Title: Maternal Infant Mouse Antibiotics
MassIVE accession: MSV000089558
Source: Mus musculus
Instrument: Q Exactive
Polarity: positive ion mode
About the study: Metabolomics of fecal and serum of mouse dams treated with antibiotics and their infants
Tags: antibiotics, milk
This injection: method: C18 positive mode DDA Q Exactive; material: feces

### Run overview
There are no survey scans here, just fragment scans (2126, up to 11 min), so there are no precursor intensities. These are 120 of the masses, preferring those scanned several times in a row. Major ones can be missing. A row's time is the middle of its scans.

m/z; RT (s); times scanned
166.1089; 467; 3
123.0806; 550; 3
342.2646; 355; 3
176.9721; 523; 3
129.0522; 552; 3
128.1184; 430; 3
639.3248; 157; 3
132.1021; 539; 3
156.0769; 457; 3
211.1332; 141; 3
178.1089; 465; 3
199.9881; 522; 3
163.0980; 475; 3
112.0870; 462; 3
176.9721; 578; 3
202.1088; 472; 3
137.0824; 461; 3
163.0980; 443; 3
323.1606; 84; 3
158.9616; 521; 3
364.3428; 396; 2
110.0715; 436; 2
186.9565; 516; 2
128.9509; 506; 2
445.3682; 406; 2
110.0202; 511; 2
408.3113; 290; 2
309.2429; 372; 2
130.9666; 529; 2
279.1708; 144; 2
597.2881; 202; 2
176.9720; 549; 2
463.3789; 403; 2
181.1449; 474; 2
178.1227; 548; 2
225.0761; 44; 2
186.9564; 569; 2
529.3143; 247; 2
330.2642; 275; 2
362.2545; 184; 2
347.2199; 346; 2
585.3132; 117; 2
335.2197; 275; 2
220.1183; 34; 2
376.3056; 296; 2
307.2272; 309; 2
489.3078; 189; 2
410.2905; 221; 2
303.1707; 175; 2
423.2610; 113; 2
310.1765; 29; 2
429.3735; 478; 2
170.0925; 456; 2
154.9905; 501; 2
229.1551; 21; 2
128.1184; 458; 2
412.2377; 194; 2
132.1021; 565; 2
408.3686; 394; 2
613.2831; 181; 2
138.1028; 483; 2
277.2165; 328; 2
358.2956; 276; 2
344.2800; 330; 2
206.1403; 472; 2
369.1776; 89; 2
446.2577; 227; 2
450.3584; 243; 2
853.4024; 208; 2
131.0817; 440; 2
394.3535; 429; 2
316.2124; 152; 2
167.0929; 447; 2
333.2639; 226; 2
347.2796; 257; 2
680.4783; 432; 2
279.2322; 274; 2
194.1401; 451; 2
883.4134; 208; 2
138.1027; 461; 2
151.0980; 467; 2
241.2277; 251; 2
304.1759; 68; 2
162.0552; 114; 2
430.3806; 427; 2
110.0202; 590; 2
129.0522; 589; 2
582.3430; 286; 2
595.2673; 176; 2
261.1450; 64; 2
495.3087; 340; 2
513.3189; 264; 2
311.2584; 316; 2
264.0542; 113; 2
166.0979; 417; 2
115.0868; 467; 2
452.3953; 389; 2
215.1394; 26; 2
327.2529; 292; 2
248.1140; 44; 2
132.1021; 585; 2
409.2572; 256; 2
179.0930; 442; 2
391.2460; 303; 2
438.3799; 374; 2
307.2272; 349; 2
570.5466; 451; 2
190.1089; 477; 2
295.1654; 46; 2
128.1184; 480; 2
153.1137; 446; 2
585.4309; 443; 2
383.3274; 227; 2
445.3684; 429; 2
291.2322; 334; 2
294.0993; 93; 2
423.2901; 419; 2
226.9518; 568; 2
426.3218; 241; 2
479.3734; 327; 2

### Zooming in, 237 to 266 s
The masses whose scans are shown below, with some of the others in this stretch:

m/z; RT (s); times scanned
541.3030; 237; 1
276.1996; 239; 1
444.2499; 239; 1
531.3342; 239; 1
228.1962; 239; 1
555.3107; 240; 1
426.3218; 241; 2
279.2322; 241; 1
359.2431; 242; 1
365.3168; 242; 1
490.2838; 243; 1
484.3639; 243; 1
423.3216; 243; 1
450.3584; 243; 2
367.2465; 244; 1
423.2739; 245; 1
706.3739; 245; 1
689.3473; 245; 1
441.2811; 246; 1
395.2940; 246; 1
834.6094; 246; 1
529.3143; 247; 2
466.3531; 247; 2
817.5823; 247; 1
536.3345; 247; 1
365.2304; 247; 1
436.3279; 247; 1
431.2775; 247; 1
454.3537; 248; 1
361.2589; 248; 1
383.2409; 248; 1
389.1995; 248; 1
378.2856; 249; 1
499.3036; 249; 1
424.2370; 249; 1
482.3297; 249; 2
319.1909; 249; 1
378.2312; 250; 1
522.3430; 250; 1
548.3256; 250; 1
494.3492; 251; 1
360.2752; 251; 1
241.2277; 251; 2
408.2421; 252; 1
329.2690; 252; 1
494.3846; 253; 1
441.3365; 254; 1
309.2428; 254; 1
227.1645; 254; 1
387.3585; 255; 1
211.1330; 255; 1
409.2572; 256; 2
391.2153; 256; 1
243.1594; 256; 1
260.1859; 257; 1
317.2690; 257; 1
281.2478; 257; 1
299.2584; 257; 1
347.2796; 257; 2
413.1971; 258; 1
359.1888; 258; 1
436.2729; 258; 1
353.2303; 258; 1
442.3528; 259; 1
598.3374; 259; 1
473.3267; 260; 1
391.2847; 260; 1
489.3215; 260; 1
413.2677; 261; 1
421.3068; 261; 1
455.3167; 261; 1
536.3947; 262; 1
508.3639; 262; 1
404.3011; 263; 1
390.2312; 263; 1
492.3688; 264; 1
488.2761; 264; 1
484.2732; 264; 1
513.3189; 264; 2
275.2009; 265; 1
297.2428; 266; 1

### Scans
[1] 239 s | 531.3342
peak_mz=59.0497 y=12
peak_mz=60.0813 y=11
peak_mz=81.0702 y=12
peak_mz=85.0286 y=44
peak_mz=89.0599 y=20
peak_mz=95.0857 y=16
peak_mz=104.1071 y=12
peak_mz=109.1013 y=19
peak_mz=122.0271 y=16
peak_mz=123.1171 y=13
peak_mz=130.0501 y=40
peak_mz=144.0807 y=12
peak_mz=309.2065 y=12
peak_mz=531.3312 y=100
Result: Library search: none. Formula: undetermined. Fragments with one fitting formula: 144.0807 C10H10N+, 130.0501 C5H8NO3+, 123.1171 C9H15+, 109.1013 C8H13+, 104.1071 C5H14NO+, 95.0857 C7H11+, 89.0599 C4H9O2+, 85.0286 C4H5O2+, 81.0702 C6H9+, 60.0813 C3H10N+, 59.0497 C3H7O+.

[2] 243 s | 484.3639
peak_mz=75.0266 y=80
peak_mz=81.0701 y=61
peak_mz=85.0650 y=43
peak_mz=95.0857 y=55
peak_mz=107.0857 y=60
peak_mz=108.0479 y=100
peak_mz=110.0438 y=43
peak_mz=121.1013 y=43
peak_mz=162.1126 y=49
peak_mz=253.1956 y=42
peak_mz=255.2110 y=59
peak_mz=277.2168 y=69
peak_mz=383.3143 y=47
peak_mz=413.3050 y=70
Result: The ion is C27H50NO6+. Estimated probability 0.97. Class: Steroids and steroid derivatives. A better scan would help confirm this.
Assigned peaks: 81.0701 C6H9+ | 85.0650 C5H9O+ | 95.0857 C7H11+ | 107.0857 C8H11+ | 162.1126 C7H16NO3+ | 253.1956 C19H25+ | 255.2110 C19H27+ | 277.2168 C18H29O2+ | 413.3050 C27H41O3+

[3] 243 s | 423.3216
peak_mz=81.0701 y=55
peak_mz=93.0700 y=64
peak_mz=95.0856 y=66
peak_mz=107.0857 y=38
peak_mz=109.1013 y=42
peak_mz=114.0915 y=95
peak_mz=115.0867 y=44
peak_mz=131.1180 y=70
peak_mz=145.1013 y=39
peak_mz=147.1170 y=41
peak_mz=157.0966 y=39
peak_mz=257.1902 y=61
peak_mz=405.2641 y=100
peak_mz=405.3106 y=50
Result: C24H43N2O4+; most likely C24H42N2O4 as [M+H]+. No structure assigned. A better scan would help confirm this. Estimated probability 0.82.
Assigned peaks: 81.0701 C6H9+ | 93.0700 C7H9+ | 95.0856 C7H11+ | 107.0857 C8H11+ | 109.1013 C8H13+ | 114.0915 C6H12NO+ | 115.0867 C5H11N2O+ | 131.1180 C6H15N2O+ | 145.1013 C11H13+ | 147.1170 C11H15+ | 157.0966 C7H13N2O2+

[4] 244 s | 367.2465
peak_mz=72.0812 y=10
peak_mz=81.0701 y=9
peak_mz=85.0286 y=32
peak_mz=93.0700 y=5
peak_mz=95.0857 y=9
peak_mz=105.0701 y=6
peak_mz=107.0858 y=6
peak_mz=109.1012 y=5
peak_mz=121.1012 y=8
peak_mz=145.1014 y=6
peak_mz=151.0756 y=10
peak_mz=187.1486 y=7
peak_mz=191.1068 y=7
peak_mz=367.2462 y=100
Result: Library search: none. Formula: undetermined. Fragments with one fitting formula: 151.0756 C9H11O2+, 145.1014 C11H13+, 109.1012 C8H13+, 107.0858 C8H11+, 105.0701 C8H9+, 95.0857 C7H11+, 93.0700 C7H9+, 85.0286 C4H5O2+, 81.0701 C6H9+, 72.0812 C4H10N+.

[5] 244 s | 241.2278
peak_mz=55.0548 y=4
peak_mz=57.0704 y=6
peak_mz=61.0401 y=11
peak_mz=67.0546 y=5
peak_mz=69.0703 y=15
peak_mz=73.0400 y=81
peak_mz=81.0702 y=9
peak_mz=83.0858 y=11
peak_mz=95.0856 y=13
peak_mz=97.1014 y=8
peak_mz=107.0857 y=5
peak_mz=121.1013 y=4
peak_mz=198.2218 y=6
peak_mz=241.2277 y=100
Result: Best ion formula, uncertain: C14H29N2O+. Estimated probability 0.89.
Assigned peaks: 55.0548 C4H7+ (C10H22N2O lost) | 57.0704 C4H9+ (C10H20N2O lost) | 67.0546 C5H7+ (C9H22N2O lost) | 69.0703 C5H9+ (C9H20N2O lost) | 73.0400 C2H5N2O+ (C12H24 lost) | 81.0702 C6H9+ (C8H20N2O lost) | 83.0858 C6H11+ (C8H18N2O lost) | 95.0856 C7H11+ (C7H18N2O lost) | 97.1014 C7H13+ (C7H16N2O lost) | 107.0857 C8H11+ | 198.2218 C13H28N+ (HNCO lost) | 241.2277 precursor

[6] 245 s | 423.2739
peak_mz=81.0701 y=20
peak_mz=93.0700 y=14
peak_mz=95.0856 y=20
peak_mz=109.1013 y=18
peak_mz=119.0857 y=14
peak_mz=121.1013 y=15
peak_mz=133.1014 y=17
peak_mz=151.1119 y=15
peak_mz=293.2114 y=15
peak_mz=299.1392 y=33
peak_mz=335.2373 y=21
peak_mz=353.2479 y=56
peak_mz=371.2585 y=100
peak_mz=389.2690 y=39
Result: The ion is C24H39O6+. A better scan would help confirm this.

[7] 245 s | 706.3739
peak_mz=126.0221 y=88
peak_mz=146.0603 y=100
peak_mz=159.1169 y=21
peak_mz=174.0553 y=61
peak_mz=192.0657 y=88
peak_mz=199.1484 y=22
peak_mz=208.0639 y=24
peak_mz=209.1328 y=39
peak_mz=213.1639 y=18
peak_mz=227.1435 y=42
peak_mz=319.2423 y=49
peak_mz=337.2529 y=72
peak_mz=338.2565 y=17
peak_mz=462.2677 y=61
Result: Best ion formula, uncertain: C36H56N3O9S+. Estimated probability 0.56.
Assigned peaks: 126.0221 C2H8NO3S+ | 146.0603 C9H8NO+ | 159.1169 C12H15+ | 174.0553 C10H8NO2+ | 192.0657 C10H10NO3+ | 199.1484 C15H19+ | 208.0639 C7H14NO4S+ | 213.1639 C16H21+ | 227.1435 C16H19O+ | 462.2677 C26H40NO4S+

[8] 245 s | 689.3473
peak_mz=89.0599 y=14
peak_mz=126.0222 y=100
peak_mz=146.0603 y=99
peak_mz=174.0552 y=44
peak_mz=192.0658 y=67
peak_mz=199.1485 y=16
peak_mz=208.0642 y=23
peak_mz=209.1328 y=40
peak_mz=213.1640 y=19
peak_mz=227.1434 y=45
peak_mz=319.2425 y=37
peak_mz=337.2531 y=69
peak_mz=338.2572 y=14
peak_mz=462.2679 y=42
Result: Best ion formula, uncertain: C36H53N2O9S+. Estimated probability 0.59.
Assigned peaks: 126.0222 C2H8NO3S+ | 146.0603 C9H8NO+ | 174.0552 C10H8NO2+ | 192.0658 C10H10NO3+ | 199.1485 C15H19+ | 208.0642 C7H14NO4S+ | 213.1640 C16H21+ | 227.1434 C16H19O+ | 462.2679 C26H40NO4S+

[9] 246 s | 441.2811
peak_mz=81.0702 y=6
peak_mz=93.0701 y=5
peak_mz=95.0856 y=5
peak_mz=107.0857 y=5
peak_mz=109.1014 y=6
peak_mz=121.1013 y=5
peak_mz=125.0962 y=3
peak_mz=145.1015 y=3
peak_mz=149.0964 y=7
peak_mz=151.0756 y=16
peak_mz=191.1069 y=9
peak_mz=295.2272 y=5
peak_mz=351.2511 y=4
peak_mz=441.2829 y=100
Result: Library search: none. Formula candidates: C19H41N2O9+ 0.26. Fragments with one fitting formula: 151.0756 C9H11O2+, 149.0964 C10H13O+, 145.1015 C11H13+, 125.0962 C8H13O+, 109.1014 C8H13+, 107.0857 C8H11+, 95.0856 C7H11+, 93.0701 C7H9+, 81.0702 C6H9+.

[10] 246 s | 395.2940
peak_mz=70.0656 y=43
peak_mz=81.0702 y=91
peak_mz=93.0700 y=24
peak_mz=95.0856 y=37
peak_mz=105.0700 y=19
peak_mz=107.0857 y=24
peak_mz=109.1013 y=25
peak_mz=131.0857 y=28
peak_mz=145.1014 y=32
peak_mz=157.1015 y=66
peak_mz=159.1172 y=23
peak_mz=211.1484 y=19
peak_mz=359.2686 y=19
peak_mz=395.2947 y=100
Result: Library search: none. Formula: undetermined. Fragments with one fitting formula: 159.1172 C12H15+, 157.1015 C12H13+, 145.1014 C11H13+, 131.0857 C10H11+, 109.1013 C8H13+, 107.0857 C8H11+, 105.0700 C8H9+, 95.0856 C7H11+, 93.0700 C7H9+, 81.0702 C6H9+, 70.0656 C4H8N+.

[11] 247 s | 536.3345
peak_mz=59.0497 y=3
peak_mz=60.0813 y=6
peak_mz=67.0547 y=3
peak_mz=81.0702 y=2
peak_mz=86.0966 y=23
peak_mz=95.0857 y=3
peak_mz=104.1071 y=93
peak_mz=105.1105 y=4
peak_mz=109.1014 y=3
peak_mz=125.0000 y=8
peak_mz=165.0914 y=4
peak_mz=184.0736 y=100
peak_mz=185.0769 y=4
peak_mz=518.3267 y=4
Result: Tentatively the lipid LPC 18:2;O (C26H50NO8P, [M+H]+). Estimated probability 0.93.
Assigned peaks: 60.0813 C3H10N+ | 86.0966 C5H12N+ | 104.1071 C5H14NO+ | 125.0000 C2H6O4P+ | 184.0736 C5H15NO4P+

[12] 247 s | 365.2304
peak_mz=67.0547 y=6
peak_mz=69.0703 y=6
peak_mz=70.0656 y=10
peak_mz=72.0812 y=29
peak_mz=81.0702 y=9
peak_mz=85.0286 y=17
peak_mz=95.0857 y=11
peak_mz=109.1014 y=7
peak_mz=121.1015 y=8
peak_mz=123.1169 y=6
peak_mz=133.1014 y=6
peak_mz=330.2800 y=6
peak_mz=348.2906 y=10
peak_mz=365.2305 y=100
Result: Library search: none. Formula: undetermined. Fragments with one fitting formula: 133.1014 C10H13+, 123.1169 C9H15+, 109.1014 C8H13+, 95.0857 C7H11+, 85.0286 C4H5O2+, 81.0702 C6H9+, 72.0812 C4H10N+, 70.0656 C4H8N+, 69.0703 C5H9+, 67.0547 C5H7+.

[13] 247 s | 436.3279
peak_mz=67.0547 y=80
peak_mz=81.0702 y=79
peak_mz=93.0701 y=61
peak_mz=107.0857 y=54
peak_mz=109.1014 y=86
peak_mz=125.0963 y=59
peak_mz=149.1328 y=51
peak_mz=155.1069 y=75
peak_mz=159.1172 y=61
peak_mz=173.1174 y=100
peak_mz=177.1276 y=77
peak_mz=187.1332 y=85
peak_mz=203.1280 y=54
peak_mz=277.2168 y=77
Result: C22H46NO7+; most likely C22H42O7 as [M+NH4]+. No structure assigned. Estimated probability 0.85.
Assigned peaks: 67.0547 C5H7+ | 81.0702 C6H9+ | 93.0701 C7H9+ | 107.0857 C8H11+ | 109.1014 C8H13+ | 125.0963 C8H13O+ | 149.1328 C11H17+ | 155.1069 C9H15O2+ | 159.1172 C12H15+ | 173.1174 C9H17O3+ | 177.1276 C12H17O+ | 187.1332 C10H19O3+ | 203.1280 C10H19O4+

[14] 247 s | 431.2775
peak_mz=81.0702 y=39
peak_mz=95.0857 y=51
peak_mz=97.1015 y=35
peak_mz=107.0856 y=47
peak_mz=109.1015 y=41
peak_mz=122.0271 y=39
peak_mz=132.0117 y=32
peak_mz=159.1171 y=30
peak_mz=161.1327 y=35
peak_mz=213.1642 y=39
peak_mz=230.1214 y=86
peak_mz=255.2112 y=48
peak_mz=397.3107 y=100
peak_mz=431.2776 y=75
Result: C24H40NaO5+; most likely C24H40O5 as [M+Na]+. No structure assigned. Estimated probability 0.85.
Assigned peaks: 81.0702 C6H9+ | 95.0857 C7H11+ | 97.1015 C7H13+ | 107.0856 C8H11+ | 109.1015 C8H13+ | 159.1171 C12H15+ | 161.1327 C12H17+ | 213.1642 C16H21+ | 255.2112 C19H27+ | 431.2776 precursor

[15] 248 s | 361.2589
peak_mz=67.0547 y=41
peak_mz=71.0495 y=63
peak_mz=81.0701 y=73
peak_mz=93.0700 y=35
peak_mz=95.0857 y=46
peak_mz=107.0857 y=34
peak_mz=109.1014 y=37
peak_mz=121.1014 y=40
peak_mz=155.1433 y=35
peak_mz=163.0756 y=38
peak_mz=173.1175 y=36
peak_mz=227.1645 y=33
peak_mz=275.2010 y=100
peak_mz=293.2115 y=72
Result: Tentatively the lipid FA 18:1;O4 methyl ester (C19H36O6, [M+H]+). Estimated probability 0.58.
Assigned peaks: 67.0547 C5H7+ | 71.0495 C4H7O+ | 81.0701 C6H9+ | 93.0700 C7H9+ | 95.0857 C7H11+ | 107.0857 C8H11+ | 109.1014 C8H13+ | 155.1433 C10H19O+ | 163.0756 C10H11O2+ | 173.1175 C9H17O3+ (C10H20O3 lost) | 227.1645 C13H23O3+ (C6H14O3 lost) | 275.2010 C18H27O2+ | 293.2115 C18H29O3+

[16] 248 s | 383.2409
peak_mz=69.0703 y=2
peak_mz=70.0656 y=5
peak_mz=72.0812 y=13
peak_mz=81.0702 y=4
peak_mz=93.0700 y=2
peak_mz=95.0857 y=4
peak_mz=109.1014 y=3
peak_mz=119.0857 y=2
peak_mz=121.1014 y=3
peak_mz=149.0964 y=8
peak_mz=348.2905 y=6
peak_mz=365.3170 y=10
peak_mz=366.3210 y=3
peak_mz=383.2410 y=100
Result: Elutes with scan 15, and the two masses fit one molecule, C19H36O6, as [M+H]+ there and [M+Na]+ here. Without that clue: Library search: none. Formula: undetermined. Fragments with one fitting formula: 149.0964 C10H13O+, 119.0857 C9H11+, 109.1014 C8H13+, 95.0857 C7H11+, 93.0700 C7H9+, 81.0702 C6H9+, 72.0812 C4H10N+, 70.0656 C4H8N+, 69.0703 C5H9+.

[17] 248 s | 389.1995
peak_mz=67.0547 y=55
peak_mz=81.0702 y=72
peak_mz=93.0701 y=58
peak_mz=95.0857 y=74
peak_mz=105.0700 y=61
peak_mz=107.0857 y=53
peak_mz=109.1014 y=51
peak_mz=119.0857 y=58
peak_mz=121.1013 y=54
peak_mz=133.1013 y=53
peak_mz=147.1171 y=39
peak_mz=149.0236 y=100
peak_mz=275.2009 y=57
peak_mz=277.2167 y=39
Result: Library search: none. Formula candidates: C22H30ClN2O2+ 0.56. The first would be C22H29ClN2O2 as [M+H]+. If C22H30ClN2O2+: peaks explained: 277.2167 C18H29O2+, 275.2009 C18H27O2+, 147.1171 C11H15+, 133.1013 C10H13+, 119.0857 C9H11+, 109.1014 C8H13+, 107.0857 C8H11+, 105.0700 C8H9+, 95.0857 C7H11+, 93.0701 C7H9+, 81.0702 C6H9+, 67.0547 C5H7+.

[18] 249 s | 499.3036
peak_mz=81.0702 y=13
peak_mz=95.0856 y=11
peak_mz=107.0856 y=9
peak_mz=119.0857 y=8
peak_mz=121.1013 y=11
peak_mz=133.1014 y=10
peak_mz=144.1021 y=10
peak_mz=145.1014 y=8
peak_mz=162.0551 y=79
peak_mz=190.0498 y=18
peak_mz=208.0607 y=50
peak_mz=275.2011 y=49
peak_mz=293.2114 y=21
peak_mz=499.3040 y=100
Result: Best ion formula, uncertain: C28H44NaO6+. This ion alone may not settle the call.

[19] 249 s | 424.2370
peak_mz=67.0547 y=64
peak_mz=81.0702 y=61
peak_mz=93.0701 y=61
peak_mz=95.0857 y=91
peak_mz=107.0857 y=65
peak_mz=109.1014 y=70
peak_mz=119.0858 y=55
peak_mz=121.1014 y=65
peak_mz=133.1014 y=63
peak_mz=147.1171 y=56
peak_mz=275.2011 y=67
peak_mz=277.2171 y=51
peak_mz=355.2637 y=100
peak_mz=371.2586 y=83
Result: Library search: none. Formula: undetermined. Fragments with one fitting formula: 147.1171 C11H15+, 133.1014 C10H13+, 119.0858 C9H11+, 109.1014 C8H13+, 107.0857 C8H11+, 95.0857 C7H11+, 93.0701 C7H9+, 81.0702 C6H9+, 67.0547 C5H7+.

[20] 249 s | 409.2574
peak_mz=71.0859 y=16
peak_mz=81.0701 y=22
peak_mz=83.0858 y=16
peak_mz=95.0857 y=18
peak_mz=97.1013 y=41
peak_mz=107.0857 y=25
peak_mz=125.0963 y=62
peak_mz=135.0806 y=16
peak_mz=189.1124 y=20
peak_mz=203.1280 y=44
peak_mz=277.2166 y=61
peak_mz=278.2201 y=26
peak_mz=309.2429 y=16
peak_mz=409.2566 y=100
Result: Best ion formula, uncertain: C21H38NaO6+. This ion alone may not settle the call. Estimated probability 0.73.
Assigned peaks: 71.0859 C5H11+ | 81.0701 C6H9+ | 83.0858 C6H11+ | 95.0857 C7H11+ | 97.1013 C7H13+ | 107.0857 C8H11+ | 125.0963 C8H13O+ | 135.0806 C9H11O+ | 189.1124 C9H17O4+ | 203.1280 C10H19O4+ | 277.2166 C18H29O2+ | 309.2429 C19H33O3+ (C2H5NaO3 lost) | 409.2566 precursor

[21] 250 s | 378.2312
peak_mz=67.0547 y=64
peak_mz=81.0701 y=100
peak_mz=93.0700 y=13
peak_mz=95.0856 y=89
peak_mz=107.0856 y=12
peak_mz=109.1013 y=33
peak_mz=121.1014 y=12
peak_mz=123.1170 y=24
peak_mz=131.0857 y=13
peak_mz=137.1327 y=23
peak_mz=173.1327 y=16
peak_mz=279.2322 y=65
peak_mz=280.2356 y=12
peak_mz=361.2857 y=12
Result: C18H36NO5S+; most likely C18H32O5S as [M+NH4]+. No structure assigned. Estimated probability 0.80.
Assigned peaks: 67.0547 C5H7+ | 81.0701 C6H9+ | 93.0700 C7H9+ | 95.0856 C7H11+ | 107.0856 C8H11+ | 109.1013 C8H13+ | 123.1170 C9H15+ | 131.0857 C10H11+ | 137.1327 C10H17+ | 173.1327 C13H17+ | 279.2322 C18H31O2+

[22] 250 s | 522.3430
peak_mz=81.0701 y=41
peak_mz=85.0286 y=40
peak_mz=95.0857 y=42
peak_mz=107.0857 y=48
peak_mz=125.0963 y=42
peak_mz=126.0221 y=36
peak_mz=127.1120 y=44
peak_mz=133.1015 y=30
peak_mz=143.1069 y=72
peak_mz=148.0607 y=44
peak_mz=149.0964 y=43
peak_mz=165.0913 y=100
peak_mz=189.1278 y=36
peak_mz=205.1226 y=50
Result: Best ion formula, uncertain: C29H48NO7+. Estimated probability 0.55.
Possible structures for C29H44O7 [M+NH4]+ (probability): CC(=O)OCC1(C(=O)O)CCC2(C)C(CCC3C4(C)CCC(OC(C)=O)C(C)(C)C4CCC32C)C1=O (0.15) | not listed (0.85)
Assigned peaks: 81.0701 C6H9+ | 85.0286 C4H5O2+ | 95.0857 C7H11+ | 107.0857 C8H11+ | 125.0963 C8H13O+ | 127.1120 C8H15O+ | 133.1015 C10H13+ | 143.1069 C8H15O2+ | 148.0607 C5H10NO4+ | 149.0964 C10H13O+ | 165.0913 C10H13O2+ | 189.1278 C13H17O+ | 205.1226 C13H17O2+

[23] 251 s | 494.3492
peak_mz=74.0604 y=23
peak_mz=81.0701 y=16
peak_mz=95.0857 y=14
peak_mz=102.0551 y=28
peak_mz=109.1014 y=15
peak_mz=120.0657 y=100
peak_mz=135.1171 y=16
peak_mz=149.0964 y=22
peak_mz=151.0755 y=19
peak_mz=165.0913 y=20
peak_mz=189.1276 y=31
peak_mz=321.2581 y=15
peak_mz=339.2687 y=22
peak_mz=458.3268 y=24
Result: Likely Thr-UDCA, CC(O)C(NC(=O)CCC(C)C1CCC2C3C(O)CC4CC(O)CCC4(C)C3CCC12C)C(=O)O or a close isomer (C28H47NO6, [M+H]+). Estimated probability 0.77. Class: Steroids and steroid derivatives.
Assigned peaks: 74.0604 C3H8NO+ | 81.0701 C6H9+ | 95.0857 C7H11+ | 102.0551 C4H8NO2+ | 109.1014 C8H13+ | 120.0657 C4H10NO3+ | 135.1171 C10H15+ | 149.0964 C10H13O+ | 151.0755 C9H11O2+ | 165.0913 C10H13O2+ | 189.1276 C13H17O+ | 458.3268 C28H44NO4+ (2 H2O lost)

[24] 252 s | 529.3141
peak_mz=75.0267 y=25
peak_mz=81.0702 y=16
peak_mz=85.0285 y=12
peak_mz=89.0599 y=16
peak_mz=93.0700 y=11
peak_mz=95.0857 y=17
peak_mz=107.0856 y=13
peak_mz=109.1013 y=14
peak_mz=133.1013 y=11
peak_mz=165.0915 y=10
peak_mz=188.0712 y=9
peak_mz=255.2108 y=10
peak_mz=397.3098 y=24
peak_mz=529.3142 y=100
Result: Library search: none. Formula: undetermined. Fragments with one fitting formula: 165.0915 C10H13O2+, 133.1013 C10H13+, 109.1013 C8H13+, 107.0856 C8H11+, 95.0857 C7H11+, 93.0700 C7H9+, 89.0599 C4H9O2+, 85.0285 C4H5O2+, 81.0702 C6H9+.

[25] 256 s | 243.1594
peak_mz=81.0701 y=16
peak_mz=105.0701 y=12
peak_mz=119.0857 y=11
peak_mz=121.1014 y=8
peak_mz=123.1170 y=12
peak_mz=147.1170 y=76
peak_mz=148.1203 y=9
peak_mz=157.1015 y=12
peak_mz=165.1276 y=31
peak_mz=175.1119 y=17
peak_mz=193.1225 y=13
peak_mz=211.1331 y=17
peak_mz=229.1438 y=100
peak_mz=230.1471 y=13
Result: Tentatively the lipid FA 12:2;O2 methyl ester (C13H22O4, [M+H]+). Estimated probability 0.54.
Assigned peaks: 81.0701 C6H9+ (C7H14O4 lost) | 105.0701 C8H9+ | 119.0857 C9H11+ | 123.1170 C9H15+ (C4H8O4 lost) | 147.1170 C11H15+ | 157.1015 C12H13+ | 165.1276 C11H17O+ (C2H6O3 lost) | 175.1119 C12H15O+ | 193.1225 C12H17O2+ | 211.1331 C12H19O3+ (CH4O lost) | 229.1438 C12H21O4+ (CH2 lost)

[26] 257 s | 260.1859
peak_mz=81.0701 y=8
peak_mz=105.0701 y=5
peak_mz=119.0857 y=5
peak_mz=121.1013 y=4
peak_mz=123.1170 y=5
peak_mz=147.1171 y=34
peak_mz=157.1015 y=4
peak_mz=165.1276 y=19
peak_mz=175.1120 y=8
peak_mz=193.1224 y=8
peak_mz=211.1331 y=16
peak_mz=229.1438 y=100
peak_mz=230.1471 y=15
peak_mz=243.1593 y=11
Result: Elutes with scan 25, and together they fit one molecule, C13H22O4, as [M+H]+ there and [M+NH4]+ here. So this ion is probably C13H26NO4+.
Assigned peaks: 81.0701 C6H9+ (C7H17NO4 lost) | 105.0701 C8H9+ | 119.0857 C9H11+ | 123.1170 C9H15+ (C4H11NO4 lost) | 147.1171 C11H15+ | 157.1015 C12H13+ | 165.1276 C11H17O+ | 175.1120 C12H15O+ | 193.1224 C12H17O2+ | 211.1331 C12H19O3+ | 229.1438 C12H21O4+ (CH5N lost) | 243.1593 C13H23O4+ (NH3 lost)

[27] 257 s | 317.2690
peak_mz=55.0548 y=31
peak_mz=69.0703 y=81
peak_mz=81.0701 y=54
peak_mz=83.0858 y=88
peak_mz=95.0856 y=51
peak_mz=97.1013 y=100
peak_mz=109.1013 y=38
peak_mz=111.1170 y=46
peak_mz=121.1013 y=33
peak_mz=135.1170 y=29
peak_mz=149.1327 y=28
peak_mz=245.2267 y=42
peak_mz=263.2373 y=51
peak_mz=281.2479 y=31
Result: Likely 9,10-Dihydroxystearic acid, CCCCCCCCC(O)C(O)CCCCCCCC(=O)O or a close isomer (C18H36O4, [M+H]+). Estimated probability 0.84. Class: Fatty Acyls.
Assigned peaks: 55.0548 C4H7+ | 69.0703 C5H9+ | 81.0701 C6H9+ | 83.0858 C6H11+ | 95.0856 C7H11+ | 97.1013 C7H13+ | 109.1013 C8H13+ | 111.1170 C8H15+ | 135.1170 C10H15+ | 149.1327 C11H17+ | 245.2267 C18H29+ | 263.2373 C18H31O+ (3 H2O lost) | 281.2479 C18H33O2+ (2 H2O lost)

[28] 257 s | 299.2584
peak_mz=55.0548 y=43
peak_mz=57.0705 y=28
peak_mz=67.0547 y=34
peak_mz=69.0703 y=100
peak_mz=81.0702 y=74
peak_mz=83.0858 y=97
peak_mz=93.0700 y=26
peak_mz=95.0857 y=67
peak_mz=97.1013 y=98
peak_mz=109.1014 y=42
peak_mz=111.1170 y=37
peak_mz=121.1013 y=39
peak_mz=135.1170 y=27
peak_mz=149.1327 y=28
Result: Appears at about the same time as scan 27, and the two masses fit one molecule, C18H36O4, as [M+H]+ there and [M+H-H2O]+ here. So this ion is probably C18H35O3+.
Assigned peaks: 55.0548 C4H7+ | 57.0705 C4H9+ | 67.0547 C5H7+ | 69.0703 C5H9+ | 81.0702 C6H9+ | 83.0858 C6H11+ | 93.0700 C7H9+ | 95.0857 C7H11+ | 97.1013 C7H13+ | 109.1014 C8H13+ (C10H22O3 lost) | 111.1170 C8H15+ (C10H20O3 lost) | 135.1170 C10H15+ | 149.1327 C11H17+

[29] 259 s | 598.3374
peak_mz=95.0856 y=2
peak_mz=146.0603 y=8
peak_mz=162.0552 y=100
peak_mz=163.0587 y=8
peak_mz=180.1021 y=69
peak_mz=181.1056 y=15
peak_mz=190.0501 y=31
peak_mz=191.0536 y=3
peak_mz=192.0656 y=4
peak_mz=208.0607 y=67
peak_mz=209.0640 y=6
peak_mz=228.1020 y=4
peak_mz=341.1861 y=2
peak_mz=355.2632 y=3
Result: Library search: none. Formula: undetermined.

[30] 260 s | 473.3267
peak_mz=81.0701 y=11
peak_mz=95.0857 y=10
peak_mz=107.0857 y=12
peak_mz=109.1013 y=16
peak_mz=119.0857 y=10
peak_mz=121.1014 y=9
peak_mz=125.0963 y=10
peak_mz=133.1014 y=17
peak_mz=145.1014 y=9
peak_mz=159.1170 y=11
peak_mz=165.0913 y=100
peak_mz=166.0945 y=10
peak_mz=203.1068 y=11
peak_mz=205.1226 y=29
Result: The ion is C29H45O5+. Estimated probability 1.00.
Possible structures for C29H44O5 [M+H]+ (probability): COc1cc(C)c(OC)c(CC=C(C)CC(O)C=C(C)CCCC(C)C(=O)CC2OC2(C)C)c1 (0.05) | COc1cc(C)c(OC)c(CC=C(C)CC(=O)C=C(C)CCCC(C)C(=O)CCC(C)(C)O)c1 (0.04) | COc1cc(C)c(OC)c(CC=C(C)CC(O)C=C(C)CCC=C(C)C2CC(O)C(C)(C)O2)c1 (0.04) | COc1cc(C)c(OC)c(CC=C(C)CC(=O)CC2(C)CCCC2(C)C(=O)CCC(C)(C)O)c1 (0.03) | COc1cc(C)c(OC)c(CC=C(C)CC(=O)C=C(C)CCC=C(C)CCC(O)C(C)(C)O)c1 (0.03) | not listed (0.81)
Assigned peaks: 81.0701 C6H9+ | 95.0857 C7H11+ | 107.0857 C8H11+ | 109.1013 C8H13+ | 119.0857 C9H11+ | 125.0963 C8H13O+ | 133.1014 C10H13+ | 145.1014 C11H13+ | 159.1170 C12H15+ | 165.0913 C10H13O2+ | 203.1068 C13H15O2+ | 205.1226 C13H17O2+

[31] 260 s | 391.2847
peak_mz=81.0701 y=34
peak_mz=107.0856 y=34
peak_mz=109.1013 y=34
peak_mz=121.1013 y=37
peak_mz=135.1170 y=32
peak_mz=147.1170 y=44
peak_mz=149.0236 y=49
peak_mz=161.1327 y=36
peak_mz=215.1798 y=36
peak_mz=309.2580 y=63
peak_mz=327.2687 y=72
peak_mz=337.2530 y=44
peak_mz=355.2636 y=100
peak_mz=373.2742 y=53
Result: Level 3: C24H38O4 | [M+H]+ | 12-Ketolithocholic acid or isomer | CC(CCC(=O)O)C1CCC2C3CCC4CC(O)CCC4(C)C3CC(=O)C12C. (Lipids and lipid-like molecules > Steroids and steroid derivatives).
Assigned peaks: 81.0701 C6H9+ | 107.0856 C8H11+ | 109.1013 C8H13+ | 135.1170 C10H15+ | 147.1170 C11H15+ | 161.1327 C12H17+ | 215.1798 C16H23+ (C8H16O4 lost) | 309.2580 C23H33+ | 327.2687 C23H35O+ (CH2O2 + H2O lost) | 337.2530 C24H33O+ (3 H2O lost) | 355.2636 C24H35O2+ (2 H2O lost) | 373.2742 C24H37O3+ (H2O lost)

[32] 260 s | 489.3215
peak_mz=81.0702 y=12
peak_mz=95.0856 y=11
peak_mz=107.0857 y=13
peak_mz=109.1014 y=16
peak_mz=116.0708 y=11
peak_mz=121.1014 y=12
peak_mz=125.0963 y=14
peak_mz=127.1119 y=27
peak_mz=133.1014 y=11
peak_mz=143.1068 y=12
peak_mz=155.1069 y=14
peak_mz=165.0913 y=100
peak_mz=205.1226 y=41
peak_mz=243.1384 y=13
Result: The ion is C29H45O6+. Estimated probability 0.92.
Assigned peaks: 81.0702 C6H9+ | 95.0856 C7H11+ | 107.0857 C8H11+ | 109.1014 C8H13+ | 125.0963 C8H13O+ | 127.1119 C8H15O+ | 133.1014 C10H13+ | 143.1068 C8H15O2+ | 155.1069 C9H15O2+ | 165.0913 C10H13O2+ | 205.1226 C13H17O2+ | 243.1384 C16H19O2+

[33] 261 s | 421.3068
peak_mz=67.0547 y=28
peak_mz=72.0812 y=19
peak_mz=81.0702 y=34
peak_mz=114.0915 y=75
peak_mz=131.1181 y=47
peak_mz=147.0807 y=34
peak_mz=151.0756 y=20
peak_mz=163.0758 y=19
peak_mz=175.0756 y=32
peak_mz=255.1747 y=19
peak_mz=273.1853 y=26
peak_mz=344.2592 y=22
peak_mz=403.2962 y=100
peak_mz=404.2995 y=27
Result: C24H41N2O4+; most likely C24H40N2O4 as [M+H]+. No structure assigned. Estimated probability 0.83.
Assigned peaks: 67.0547 C5H7+ | 72.0812 C4H10N+ | 81.0702 C6H9+ | 114.0915 C6H12NO+ | 131.1181 C6H15N2O+ | 147.0807 C10H11O+ | 151.0756 C9H11O2+ | 163.0758 C10H11O2+ | 175.0756 C11H11O2+ | 273.1853 C18H25O2+ (C6H16N2O2 lost) | 344.2592 C22H34NO2+ (C2H7NO2 lost) | 403.2962 C24H39N2O3+ (H2O lost)

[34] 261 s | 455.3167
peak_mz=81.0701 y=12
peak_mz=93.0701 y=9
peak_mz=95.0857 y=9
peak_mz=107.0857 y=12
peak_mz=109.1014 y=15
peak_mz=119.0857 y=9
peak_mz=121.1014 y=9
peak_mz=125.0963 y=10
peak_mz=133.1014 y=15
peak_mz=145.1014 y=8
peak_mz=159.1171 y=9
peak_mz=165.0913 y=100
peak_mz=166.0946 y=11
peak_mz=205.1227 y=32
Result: The ion is C29H43O4+. Estimated probability 1.00. Class: Prenol lipids.
Possible structures (probability): 13'-carboxy-alpha-tocotrienol, CC(=CCCC(C)=CCCC1(C)CCc2c(C)c(O)c(C)c(C)c2O1)CCC=C(C)C(=O)O as [M+H]+ (0.09) | COc1cc(C)c(OC)c(CC=C(C)CC(=O)C=C(C)CCC=C(C)CCC(O)C(C)(C)O)c1 as [M+H-H2O]+ (0.03) | not listed (0.88)
Assigned peaks: 81.0701 C6H9+ | 93.0701 C7H9+ | 95.0857 C7H11+ | 107.0857 C8H11+ | 109.1014 C8H13+ | 119.0857 C9H11+ | 125.0963 C8H13O+ | 133.1014 C10H13+ | 145.1014 C11H13+ | 159.1171 C12H15+ | 165.0913 C10H13O2+ | 205.1227 C13H17O2+

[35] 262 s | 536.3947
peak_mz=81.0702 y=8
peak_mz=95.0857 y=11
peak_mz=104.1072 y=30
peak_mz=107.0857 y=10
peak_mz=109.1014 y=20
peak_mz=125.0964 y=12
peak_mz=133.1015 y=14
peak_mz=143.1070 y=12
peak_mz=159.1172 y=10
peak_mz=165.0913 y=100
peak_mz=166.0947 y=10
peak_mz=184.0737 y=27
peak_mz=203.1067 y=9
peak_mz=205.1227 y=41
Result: The ion is C31H54NO6+. Estimated probability 0.92.
Assigned peaks: 81.0702 C6H9+ | 95.0857 C7H11+ | 107.0857 C8H11+ | 109.1014 C8H13+ | 125.0964 C8H13O+ | 133.1015 C10H13+ | 143.1070 C8H15O2+ | 159.1172 C12H15+ | 165.0913 C10H13O2+ | 203.1067 C13H15O2+ | 205.1227 C13H17O2+

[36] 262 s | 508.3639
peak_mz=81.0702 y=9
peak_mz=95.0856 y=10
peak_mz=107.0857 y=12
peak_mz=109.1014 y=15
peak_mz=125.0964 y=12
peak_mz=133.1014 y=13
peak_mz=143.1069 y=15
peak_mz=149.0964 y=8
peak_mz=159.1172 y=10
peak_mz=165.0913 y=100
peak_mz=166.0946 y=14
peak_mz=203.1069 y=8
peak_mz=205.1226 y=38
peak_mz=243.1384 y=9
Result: C29H50NO6+; most likely C29H46O6 as [M+NH4]+. No structure assigned. Estimated probability 0.99. Class: Prenol lipids.
Assigned peaks: 81.0702 C6H9+ | 95.0856 C7H11+ | 107.0857 C8H11+ | 109.1014 C8H13+ | 125.0964 C8H13O+ | 133.1014 C10H13+ | 143.1069 C8H15O2+ | 149.0964 C10H13O+ | 159.1172 C12H15+ | 165.0913 C10H13O2+ | 203.1069 C13H15O2+ | 205.1226 C13H17O2+ | 243.1384 C16H19O2+

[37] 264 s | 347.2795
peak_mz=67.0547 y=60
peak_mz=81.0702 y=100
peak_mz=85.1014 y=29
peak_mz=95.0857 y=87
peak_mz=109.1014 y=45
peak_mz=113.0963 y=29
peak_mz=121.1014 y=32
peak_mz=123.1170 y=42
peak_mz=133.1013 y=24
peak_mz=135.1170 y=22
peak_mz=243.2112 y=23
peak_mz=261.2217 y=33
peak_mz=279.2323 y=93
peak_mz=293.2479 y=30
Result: C19H39O5+; most likely C19H38O5 as [M+H]+. No structure assigned. Estimated probability 0.99.
Assigned peaks: 67.0547 C5H7+ | 81.0702 C6H9+ | 85.1014 C6H13+ | 95.0857 C7H11+ | 109.1014 C8H13+ | 113.0963 C7H13O+ | 123.1170 C9H15+ | 133.1013 C10H13+ | 135.1170 C10H15+ | 243.2112 C18H27+ | 261.2217 C18H29O+ | 279.2323 C18H31O2+ | 293.2479 C19H33O2+ (3 H2O lost)

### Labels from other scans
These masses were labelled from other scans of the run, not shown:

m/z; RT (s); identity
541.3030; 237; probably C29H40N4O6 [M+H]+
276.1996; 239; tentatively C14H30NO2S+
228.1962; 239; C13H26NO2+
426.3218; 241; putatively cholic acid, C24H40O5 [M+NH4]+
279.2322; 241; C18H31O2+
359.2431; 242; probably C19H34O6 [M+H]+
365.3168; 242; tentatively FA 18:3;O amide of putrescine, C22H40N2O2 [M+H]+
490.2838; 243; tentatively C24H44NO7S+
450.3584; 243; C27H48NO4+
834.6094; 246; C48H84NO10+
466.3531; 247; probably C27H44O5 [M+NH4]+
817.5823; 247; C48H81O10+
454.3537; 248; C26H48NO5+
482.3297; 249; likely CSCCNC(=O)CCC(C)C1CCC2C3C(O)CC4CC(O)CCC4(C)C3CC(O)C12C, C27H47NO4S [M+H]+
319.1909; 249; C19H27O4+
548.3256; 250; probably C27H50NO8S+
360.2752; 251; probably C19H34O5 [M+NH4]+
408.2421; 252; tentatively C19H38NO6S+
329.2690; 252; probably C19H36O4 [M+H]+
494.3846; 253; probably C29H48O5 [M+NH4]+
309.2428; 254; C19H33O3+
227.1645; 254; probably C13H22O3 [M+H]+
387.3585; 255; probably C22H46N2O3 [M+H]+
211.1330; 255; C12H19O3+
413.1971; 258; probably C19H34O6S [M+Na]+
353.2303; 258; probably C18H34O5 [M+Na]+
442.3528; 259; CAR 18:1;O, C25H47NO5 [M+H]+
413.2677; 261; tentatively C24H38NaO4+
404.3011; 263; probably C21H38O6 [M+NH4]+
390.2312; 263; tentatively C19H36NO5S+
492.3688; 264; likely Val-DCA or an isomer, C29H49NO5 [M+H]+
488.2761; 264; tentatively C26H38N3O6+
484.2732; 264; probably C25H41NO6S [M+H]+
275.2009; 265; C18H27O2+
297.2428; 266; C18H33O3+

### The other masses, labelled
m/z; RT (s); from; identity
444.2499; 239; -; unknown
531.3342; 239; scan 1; unknown
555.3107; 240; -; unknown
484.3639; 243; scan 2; probably C27H50NO6+
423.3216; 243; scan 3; probably C24H42N2O4 [M+H]+
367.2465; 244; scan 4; unknown
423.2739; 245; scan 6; probably C24H39O6+
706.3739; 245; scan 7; tentatively C36H56N3O9S+
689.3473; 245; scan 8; tentatively C36H53N2O9S+
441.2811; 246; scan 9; unknown
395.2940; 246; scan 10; unknown
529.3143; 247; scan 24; unknown
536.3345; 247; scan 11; tentatively LPC 18:2;O, C26H50NO8P [M+H]+
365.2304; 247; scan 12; unknown
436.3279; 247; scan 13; probably C22H42O7 [M+NH4]+
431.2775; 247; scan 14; probably C24H40O5 [M+Na]+
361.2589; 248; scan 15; tentatively FA 18:1;O4 methyl ester, C19H36O6 [M+H]+
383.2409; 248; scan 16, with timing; probably [M+Na]+ of the molecule that gives 361.2589 (tentatively FA 18:1;O4 methyl ester)
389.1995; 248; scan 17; unknown
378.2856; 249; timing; probably [M+NH4]+ of the molecule that gives 361.2589 (tentatively FA 18:1;O4 methyl ester)
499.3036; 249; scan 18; tentatively C28H44NaO6+
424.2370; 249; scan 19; unknown
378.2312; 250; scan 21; probably C18H32O5S [M+NH4]+
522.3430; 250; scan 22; tentatively C29H48NO7+
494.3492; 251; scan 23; likely Thr-UDCA or an isomer, C28H47NO6 [M+H]+
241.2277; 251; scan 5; tentatively C14H29N2O+
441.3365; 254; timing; probably [M+H-2H2O]+ of the molecule that gives 494.3846 (C29H48O5)
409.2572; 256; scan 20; tentatively C21H38NaO6+
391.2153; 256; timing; probably [M+H]+ of the molecule that gives 413.1971 (C19H34O6S)
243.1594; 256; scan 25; tentatively FA 12:2;O2 methyl ester, C13H22O4 [M+H]+
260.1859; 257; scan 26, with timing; probably [M+NH4]+ of the molecule that gives 243.1594 (tentatively FA 12:2;O2 methyl ester)
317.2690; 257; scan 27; likely 9,10-Dihydroxystearic acid or an isomer, C18H36O4 [M+H]+
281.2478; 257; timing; probably [M+H-2H2O]+ of the molecule that gives 317.2690 (likely 9,10-Dihydroxystearic acid or an isomer)
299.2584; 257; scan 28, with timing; probably [M+H-H2O]+ of the molecule that gives 317.2690 (likely 9,10-Dihydroxystearic acid or an isomer)
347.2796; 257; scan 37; probably C19H38O5 [M+H]+
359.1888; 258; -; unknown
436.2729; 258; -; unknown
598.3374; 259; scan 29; unknown
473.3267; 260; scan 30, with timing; probably [M+H-H2O]+ of the molecule that gives 508.3639 (C29H46O6)
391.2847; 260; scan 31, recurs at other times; tentatively 12-Ketolithocholic acid or an isomer, C24H38O4 [M+H]+ (perhaps background, or a peak's tail)
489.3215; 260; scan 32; C29H45O6+
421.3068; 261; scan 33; probably C24H40N2O4 [M+H]+
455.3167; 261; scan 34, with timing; probably [M+H-2H2O]+ of the molecule that gives 508.3639 (C29H46O6)
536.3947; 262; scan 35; C31H54NO6+
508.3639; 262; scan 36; probably C29H46O6 [M+NH4]+
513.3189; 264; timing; probably [M+Na]+ of the molecule that gives 508.3639 (C29H46O6)

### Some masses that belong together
- At 248 s, 3 masses probably come from one molecule, tentatively FA 18:1;O4 methyl ester (C19H36O6): 361.2589 [M+H]+, 383.2409 [M+Na]+ and 378.2856 [M+NH4]+.
- At 253 s, 2 masses probably come from one molecule, C29H48O5: 494.3846 [M+NH4]+ and 441.3365 [M+H-2H2O]+.
- At 256 s, 2 masses probably come from one molecule, tentatively FA 12:2;O2 methyl ester (C13H22O4): 243.1594 [M+H]+ and 260.1859 [M+NH4]+.
- At 257 s, 3 masses probably come from one molecule, likely 9,10-Dihydroxystearic acid or an isomer (C18H36O4): 317.2690 [M+H]+, 299.2584 [M+H-H2O]+ and 281.2478 [M+H-2H2O]+.
- At 258 s, 2 masses probably come from one molecule, C19H34O6S: 413.1971 [M+Na]+ and 391.2153 [M+H]+.
- At 262 s, 4 masses probably come from one molecule, C29H46O6: 508.3639 [M+NH4]+, 513.3189 [M+Na]+, 473.3267 [M+H-H2O]+ and 455.3167 [M+H-2H2O]+.